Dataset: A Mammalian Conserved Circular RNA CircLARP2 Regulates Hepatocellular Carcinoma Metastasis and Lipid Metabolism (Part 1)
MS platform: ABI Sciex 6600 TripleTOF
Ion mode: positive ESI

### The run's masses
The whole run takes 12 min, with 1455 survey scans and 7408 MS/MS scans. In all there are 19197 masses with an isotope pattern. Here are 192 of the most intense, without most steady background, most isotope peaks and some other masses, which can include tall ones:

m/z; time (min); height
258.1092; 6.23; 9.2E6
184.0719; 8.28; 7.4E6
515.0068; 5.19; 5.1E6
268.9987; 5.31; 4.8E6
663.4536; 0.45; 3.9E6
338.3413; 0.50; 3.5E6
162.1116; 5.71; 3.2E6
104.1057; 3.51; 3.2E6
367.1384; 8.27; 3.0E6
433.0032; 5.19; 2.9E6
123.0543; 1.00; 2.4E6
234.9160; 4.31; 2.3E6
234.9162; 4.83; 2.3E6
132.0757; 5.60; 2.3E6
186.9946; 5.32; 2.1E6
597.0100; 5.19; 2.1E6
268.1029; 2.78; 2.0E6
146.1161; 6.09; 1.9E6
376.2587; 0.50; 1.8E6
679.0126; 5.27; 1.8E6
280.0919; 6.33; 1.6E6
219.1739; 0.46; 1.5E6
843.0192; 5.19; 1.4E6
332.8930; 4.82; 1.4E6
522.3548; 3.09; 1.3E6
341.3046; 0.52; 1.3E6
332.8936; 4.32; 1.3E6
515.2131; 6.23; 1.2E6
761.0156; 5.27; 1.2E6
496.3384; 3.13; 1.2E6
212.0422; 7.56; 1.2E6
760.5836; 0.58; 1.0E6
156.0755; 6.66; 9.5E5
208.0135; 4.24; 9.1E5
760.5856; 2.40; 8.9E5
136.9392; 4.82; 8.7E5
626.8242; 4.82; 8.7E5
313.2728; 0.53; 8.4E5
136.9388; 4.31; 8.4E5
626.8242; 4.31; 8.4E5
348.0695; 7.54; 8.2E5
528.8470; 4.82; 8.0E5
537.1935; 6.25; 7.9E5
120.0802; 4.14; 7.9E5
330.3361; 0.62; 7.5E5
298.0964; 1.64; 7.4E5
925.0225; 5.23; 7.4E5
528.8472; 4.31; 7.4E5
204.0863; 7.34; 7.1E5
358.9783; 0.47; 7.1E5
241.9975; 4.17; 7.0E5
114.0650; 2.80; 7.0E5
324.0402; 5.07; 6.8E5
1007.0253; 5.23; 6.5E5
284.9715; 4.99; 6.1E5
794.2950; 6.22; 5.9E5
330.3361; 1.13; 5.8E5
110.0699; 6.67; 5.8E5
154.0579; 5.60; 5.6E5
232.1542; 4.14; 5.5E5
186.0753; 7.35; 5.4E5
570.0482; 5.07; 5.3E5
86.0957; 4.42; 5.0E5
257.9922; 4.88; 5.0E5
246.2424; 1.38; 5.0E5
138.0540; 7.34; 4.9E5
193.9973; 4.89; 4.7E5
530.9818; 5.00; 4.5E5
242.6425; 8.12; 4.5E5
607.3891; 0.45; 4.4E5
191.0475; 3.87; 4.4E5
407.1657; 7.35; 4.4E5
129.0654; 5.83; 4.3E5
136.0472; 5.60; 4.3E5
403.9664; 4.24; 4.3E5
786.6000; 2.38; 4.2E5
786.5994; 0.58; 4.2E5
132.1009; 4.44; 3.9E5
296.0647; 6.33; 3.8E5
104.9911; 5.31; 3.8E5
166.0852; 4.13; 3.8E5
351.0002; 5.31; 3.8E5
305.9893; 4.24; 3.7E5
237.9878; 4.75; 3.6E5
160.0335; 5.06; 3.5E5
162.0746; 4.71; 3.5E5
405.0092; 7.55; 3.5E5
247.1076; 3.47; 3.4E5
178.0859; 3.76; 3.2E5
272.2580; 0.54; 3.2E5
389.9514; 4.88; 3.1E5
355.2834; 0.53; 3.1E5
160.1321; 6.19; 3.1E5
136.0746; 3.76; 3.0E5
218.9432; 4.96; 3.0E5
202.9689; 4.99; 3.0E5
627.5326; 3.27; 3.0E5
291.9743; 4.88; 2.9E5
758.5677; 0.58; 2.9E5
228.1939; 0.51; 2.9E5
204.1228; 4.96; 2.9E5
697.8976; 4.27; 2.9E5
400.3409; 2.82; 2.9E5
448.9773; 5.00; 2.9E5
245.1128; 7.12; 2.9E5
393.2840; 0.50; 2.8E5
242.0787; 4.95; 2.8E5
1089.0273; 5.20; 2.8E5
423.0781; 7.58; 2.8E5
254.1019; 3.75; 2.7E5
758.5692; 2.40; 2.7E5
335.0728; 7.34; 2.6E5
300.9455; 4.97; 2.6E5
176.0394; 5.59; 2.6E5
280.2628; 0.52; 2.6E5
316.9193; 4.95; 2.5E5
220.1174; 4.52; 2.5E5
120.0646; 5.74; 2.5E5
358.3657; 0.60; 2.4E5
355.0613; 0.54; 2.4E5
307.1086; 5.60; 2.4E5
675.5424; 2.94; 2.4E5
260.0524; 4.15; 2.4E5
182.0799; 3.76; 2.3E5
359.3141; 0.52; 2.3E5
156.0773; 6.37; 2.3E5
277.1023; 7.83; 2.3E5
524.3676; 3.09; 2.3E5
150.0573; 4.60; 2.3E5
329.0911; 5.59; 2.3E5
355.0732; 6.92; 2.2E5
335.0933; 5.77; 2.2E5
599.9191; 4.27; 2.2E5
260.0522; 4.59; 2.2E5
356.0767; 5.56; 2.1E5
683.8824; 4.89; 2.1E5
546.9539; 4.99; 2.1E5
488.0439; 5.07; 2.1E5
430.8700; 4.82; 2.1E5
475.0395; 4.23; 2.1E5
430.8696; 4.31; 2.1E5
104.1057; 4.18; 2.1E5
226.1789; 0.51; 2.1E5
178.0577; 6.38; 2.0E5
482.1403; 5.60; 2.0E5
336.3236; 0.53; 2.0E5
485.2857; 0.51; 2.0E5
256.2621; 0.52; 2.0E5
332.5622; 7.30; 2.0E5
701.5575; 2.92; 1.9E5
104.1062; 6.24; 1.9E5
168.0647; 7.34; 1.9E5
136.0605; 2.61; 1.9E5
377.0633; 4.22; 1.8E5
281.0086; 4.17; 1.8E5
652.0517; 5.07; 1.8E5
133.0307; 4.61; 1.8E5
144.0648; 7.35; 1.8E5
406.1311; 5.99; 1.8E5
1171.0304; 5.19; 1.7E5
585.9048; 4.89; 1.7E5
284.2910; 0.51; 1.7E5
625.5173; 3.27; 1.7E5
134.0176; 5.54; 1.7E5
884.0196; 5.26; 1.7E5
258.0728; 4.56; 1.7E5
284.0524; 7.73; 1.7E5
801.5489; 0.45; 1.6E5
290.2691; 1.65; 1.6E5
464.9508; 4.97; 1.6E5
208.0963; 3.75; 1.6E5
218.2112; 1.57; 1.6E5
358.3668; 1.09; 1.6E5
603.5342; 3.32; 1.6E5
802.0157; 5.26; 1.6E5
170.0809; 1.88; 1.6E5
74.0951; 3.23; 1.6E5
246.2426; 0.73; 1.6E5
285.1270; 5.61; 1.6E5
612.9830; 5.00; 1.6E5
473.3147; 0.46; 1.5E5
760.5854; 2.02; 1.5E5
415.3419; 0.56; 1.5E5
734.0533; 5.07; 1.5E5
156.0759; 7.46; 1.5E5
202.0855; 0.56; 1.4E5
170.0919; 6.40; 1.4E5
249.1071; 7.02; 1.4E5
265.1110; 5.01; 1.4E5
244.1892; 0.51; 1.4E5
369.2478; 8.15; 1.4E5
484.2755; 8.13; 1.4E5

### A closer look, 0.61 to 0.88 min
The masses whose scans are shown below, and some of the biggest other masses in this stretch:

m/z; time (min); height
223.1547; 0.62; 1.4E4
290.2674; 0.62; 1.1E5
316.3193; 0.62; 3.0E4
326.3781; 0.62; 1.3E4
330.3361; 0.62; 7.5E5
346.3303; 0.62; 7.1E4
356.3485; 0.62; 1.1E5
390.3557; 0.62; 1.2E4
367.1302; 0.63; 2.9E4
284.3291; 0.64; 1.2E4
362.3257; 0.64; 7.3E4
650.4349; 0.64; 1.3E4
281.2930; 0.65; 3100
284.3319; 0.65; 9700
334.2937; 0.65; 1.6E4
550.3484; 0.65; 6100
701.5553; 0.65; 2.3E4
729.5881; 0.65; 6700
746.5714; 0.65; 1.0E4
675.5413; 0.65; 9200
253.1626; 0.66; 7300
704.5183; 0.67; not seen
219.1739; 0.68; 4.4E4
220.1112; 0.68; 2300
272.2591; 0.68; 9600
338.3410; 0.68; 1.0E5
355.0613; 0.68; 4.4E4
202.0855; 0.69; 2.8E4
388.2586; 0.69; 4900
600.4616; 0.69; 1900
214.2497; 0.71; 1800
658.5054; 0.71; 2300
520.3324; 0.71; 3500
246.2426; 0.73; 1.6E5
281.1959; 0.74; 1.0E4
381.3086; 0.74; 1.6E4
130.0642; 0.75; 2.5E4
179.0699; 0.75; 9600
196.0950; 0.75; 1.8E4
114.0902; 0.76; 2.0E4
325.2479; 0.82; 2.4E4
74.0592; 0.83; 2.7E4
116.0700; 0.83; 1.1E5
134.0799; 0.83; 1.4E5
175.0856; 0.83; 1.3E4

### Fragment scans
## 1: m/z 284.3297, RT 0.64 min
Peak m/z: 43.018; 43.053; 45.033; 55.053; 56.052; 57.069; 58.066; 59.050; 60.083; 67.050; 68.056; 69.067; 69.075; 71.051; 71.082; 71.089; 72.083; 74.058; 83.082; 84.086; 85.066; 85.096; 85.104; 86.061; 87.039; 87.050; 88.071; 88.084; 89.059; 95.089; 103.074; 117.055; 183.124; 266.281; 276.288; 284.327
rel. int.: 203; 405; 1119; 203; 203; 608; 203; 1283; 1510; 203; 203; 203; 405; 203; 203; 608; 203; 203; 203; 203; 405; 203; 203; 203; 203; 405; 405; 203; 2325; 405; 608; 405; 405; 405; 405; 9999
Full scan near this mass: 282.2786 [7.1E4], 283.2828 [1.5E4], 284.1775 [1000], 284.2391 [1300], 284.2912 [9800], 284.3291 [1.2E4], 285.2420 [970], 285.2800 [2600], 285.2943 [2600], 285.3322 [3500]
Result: Small ions: 59.050 C3H7O+, 57.069 C4H9+, 55.053 C4H7+, 45.033 C2H5O+, 43.018 C2H3O+. The spectrum may be mixed.

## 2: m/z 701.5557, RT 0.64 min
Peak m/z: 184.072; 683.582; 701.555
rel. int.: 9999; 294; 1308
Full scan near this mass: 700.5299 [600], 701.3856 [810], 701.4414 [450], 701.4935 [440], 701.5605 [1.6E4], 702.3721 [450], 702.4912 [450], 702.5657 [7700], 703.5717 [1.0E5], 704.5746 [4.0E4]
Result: Probably SM 34:2;O2, C39H77N2O6P, as [M+H]+.
Peak formulas, by exact mass: 184.072 C5H15NO4P+ | 701.555 C39H78N2O6P+ (precursor)

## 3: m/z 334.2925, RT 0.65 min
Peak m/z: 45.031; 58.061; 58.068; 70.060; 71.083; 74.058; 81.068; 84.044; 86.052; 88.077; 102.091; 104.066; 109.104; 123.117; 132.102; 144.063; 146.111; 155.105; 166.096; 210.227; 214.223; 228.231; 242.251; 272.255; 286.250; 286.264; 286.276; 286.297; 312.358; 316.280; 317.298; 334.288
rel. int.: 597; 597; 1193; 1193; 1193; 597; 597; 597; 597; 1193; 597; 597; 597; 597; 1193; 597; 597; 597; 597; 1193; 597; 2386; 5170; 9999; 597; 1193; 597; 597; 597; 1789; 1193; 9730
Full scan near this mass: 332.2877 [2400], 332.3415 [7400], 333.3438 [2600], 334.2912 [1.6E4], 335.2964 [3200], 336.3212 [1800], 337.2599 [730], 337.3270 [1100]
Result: Mass differences fit H2O to 316.280. Small ions: 123.117 C9H15+, 84.044 C4H6NO+.

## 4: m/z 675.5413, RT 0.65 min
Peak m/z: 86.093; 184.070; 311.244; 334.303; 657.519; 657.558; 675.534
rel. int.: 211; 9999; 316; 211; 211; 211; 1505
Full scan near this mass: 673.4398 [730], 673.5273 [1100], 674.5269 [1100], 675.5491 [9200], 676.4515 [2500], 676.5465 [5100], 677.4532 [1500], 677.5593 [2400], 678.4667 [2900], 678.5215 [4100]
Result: Best ion formula, uncertain: C37H76N2O6P+. A better scan would help confirm this.

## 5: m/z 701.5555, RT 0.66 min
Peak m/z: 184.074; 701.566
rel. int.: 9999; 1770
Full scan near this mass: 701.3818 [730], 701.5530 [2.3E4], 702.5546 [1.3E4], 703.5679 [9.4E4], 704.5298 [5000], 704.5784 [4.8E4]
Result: [M+H]+ of SM 34:2;O2, C39H77N2O6P (rule-based lipid annotation).

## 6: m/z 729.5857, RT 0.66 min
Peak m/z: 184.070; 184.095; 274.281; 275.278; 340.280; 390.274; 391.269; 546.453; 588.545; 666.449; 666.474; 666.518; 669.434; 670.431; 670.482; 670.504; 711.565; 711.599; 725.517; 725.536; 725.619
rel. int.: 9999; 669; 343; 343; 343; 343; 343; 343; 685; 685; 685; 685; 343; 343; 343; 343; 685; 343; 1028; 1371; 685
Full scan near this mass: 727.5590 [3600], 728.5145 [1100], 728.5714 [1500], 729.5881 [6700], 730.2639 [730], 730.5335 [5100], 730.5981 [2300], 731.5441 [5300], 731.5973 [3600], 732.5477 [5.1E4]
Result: Best ion formula, uncertain: C41H82N2O6P+.

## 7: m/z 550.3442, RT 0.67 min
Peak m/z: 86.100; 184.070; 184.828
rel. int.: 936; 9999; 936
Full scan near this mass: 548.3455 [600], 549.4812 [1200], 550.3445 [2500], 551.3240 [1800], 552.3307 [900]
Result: The ion is C27H53NO8P+. A better scan would help confirm this.

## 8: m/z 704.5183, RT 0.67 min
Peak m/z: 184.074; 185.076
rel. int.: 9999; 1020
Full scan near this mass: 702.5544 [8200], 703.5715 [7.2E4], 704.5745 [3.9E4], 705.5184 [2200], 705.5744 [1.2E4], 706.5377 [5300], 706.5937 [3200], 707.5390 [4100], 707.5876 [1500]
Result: phosphatidylcholine; PC 30:1; C38H74NO8P; [M+H]+. Sum composition; the individual chains are not resolved.

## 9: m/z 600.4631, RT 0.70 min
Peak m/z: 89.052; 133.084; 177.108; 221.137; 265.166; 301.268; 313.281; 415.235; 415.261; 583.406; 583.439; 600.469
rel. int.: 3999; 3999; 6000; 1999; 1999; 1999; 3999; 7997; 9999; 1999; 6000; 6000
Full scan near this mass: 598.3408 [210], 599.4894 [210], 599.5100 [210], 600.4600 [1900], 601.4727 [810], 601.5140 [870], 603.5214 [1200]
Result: Best ion formula, uncertain: C30H66NO10+. A better scan would help confirm this. Some main peaks are unassigned, so the spectrum may be mixed.

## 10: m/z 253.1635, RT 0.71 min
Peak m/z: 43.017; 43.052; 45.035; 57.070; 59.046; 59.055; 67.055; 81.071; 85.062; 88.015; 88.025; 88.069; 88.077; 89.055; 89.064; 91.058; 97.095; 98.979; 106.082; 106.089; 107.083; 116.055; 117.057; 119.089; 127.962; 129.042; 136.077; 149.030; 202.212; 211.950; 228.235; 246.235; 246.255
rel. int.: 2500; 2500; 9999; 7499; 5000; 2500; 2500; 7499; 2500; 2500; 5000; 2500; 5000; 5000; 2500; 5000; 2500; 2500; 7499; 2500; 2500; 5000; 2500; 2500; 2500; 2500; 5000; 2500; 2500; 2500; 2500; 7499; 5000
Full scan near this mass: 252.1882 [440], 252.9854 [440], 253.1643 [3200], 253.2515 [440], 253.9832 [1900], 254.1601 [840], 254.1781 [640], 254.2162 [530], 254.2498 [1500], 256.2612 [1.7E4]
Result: Small ions: 81.071 C6H9+, 67.055 C5H7+, 57.070 C4H9+, 43.017 C2H3O+.

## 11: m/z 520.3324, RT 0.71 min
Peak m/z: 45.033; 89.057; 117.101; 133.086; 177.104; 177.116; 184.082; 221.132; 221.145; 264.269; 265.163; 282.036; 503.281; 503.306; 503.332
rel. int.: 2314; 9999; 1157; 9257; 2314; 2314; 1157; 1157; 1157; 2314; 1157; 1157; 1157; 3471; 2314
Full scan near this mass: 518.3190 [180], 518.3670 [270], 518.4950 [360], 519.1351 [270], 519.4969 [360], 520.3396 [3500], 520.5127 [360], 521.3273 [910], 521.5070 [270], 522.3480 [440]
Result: The ion is C22H50NO12+. Class: Organooxygen compounds.
Peak formulas, by exact mass: 45.033 C2H5O+ | 133.086 C6H13O3+ | 184.082 C5H14NO6+ | 221.132 C17H17+ | 264.269 C18H34N+ | 265.163 C12H25O6+ | 503.306 C22H47O12+ loss of NH3

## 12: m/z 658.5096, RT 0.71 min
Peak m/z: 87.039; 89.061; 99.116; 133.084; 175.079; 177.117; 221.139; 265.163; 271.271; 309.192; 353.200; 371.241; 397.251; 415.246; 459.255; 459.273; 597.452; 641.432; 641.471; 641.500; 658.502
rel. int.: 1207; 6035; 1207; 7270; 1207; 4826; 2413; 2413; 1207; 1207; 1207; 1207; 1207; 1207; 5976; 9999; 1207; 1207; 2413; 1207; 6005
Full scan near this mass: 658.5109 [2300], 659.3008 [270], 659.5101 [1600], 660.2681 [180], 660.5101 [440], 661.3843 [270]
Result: Ion C33H72NO11+, likely [M+NH4]+ of C33H68O11; structure open. Some main peaks are unassigned, so the spectrum may be mixed.

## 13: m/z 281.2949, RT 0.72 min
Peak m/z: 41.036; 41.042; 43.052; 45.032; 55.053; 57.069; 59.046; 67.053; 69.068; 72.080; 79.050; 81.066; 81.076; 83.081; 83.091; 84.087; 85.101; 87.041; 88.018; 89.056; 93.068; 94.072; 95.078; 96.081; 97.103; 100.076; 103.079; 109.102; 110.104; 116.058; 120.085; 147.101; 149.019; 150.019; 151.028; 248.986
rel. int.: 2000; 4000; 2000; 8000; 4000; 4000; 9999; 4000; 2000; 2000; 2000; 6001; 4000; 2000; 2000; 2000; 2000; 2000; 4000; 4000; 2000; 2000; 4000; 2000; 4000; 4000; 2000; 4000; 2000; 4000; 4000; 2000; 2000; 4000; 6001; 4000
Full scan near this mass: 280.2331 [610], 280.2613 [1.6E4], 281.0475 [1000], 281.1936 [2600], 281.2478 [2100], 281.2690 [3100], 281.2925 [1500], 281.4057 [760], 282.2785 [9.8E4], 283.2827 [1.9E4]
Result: Small ions: 109.102 C8H13+, 96.081 C6H10N+, 85.101 C6H13+, 72.080 C4H10N+, 69.068 C5H9+, 57.069 C4H9+, 55.053 C4H7+, 45.032 C2H5O+. The spectrum may be mixed.

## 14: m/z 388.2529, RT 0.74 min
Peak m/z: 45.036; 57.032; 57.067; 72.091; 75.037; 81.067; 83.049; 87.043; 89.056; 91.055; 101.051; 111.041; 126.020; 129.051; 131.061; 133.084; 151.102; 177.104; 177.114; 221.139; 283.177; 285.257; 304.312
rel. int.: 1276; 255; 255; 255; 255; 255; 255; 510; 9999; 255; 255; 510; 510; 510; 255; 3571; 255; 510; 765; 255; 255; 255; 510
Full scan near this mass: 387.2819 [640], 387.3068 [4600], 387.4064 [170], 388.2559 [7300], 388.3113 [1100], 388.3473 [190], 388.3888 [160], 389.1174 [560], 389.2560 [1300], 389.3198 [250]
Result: The ion is C16H38NO9+. A better scan would help confirm this. Some main peaks are unassigned, so the spectrum may be mixed.

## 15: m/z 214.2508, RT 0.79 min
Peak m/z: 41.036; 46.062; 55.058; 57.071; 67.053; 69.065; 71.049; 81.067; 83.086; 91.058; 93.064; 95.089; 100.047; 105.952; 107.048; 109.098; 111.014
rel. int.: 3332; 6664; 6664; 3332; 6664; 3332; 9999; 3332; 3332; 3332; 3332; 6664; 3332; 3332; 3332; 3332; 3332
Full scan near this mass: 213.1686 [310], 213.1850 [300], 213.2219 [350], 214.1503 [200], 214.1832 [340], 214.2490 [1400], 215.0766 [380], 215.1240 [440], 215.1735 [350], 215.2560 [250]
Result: Best ion formula, uncertain: C14H32N+. This spectrum alone may not be enough to confirm it. Some main peaks are unassigned, so the spectrum may be mixed.

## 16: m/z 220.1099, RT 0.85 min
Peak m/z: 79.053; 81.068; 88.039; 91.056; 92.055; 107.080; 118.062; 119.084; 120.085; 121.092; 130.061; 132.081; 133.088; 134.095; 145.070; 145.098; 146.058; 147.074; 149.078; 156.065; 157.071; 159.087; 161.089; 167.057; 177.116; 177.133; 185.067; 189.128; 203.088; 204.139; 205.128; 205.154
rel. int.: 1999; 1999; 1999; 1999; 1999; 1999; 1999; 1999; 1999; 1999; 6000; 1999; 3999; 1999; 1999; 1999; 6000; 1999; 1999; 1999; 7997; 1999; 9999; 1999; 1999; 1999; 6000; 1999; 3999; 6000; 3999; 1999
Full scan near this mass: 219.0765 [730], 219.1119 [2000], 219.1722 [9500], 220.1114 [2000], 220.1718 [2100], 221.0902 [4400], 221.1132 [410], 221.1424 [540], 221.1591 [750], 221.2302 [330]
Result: Small ions: 132.081 C9H10N+, 107.080 C3H11N2O2+, 88.039 C3H6NO2+. The spectrum may be mixed.

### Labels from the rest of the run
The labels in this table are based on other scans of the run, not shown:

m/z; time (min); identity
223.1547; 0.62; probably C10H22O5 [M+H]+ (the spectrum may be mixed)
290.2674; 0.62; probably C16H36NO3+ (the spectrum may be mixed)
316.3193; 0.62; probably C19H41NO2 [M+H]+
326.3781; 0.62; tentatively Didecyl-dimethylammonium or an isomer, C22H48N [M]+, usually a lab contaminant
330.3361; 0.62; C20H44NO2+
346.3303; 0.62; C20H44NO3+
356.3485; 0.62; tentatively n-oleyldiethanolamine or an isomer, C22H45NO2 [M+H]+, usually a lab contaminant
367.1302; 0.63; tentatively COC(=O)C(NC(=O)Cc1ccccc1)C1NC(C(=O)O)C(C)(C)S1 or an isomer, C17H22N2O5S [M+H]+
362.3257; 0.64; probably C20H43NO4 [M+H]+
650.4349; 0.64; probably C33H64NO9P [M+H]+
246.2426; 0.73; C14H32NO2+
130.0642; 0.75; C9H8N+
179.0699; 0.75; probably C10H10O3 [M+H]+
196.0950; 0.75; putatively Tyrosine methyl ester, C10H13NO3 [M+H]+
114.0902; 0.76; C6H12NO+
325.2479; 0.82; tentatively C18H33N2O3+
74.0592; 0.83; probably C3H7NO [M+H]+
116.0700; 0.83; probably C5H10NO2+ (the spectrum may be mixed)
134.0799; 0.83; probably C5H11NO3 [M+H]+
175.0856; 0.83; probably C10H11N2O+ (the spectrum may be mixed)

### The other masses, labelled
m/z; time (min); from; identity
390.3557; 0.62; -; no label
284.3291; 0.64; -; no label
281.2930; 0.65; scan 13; no label
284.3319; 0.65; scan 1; no label
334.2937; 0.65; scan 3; no label
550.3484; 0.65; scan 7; probably C27H53NO8P+
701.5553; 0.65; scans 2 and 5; likely SM 34:2;O2, C39H77N2O6P [M+H]+
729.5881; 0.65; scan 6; tentatively C41H82N2O6P+
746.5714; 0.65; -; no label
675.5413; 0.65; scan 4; tentatively C37H76N2O6P+
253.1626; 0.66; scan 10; no label
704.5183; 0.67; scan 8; PC 30:1, C38H74NO8P [M+H]+ (not in the survey scan, so doubtful)
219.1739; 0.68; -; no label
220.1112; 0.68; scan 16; no label
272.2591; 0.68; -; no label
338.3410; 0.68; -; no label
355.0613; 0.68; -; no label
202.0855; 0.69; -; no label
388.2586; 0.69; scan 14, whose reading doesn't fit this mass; no label
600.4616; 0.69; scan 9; tentatively C30H66NO10+ (the spectrum may be mixed)
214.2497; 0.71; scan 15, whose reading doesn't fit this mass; no label
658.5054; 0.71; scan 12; probably C33H68O11 [M+NH4]+ (the spectrum may be mixed)
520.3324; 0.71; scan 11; C22H50NO12+
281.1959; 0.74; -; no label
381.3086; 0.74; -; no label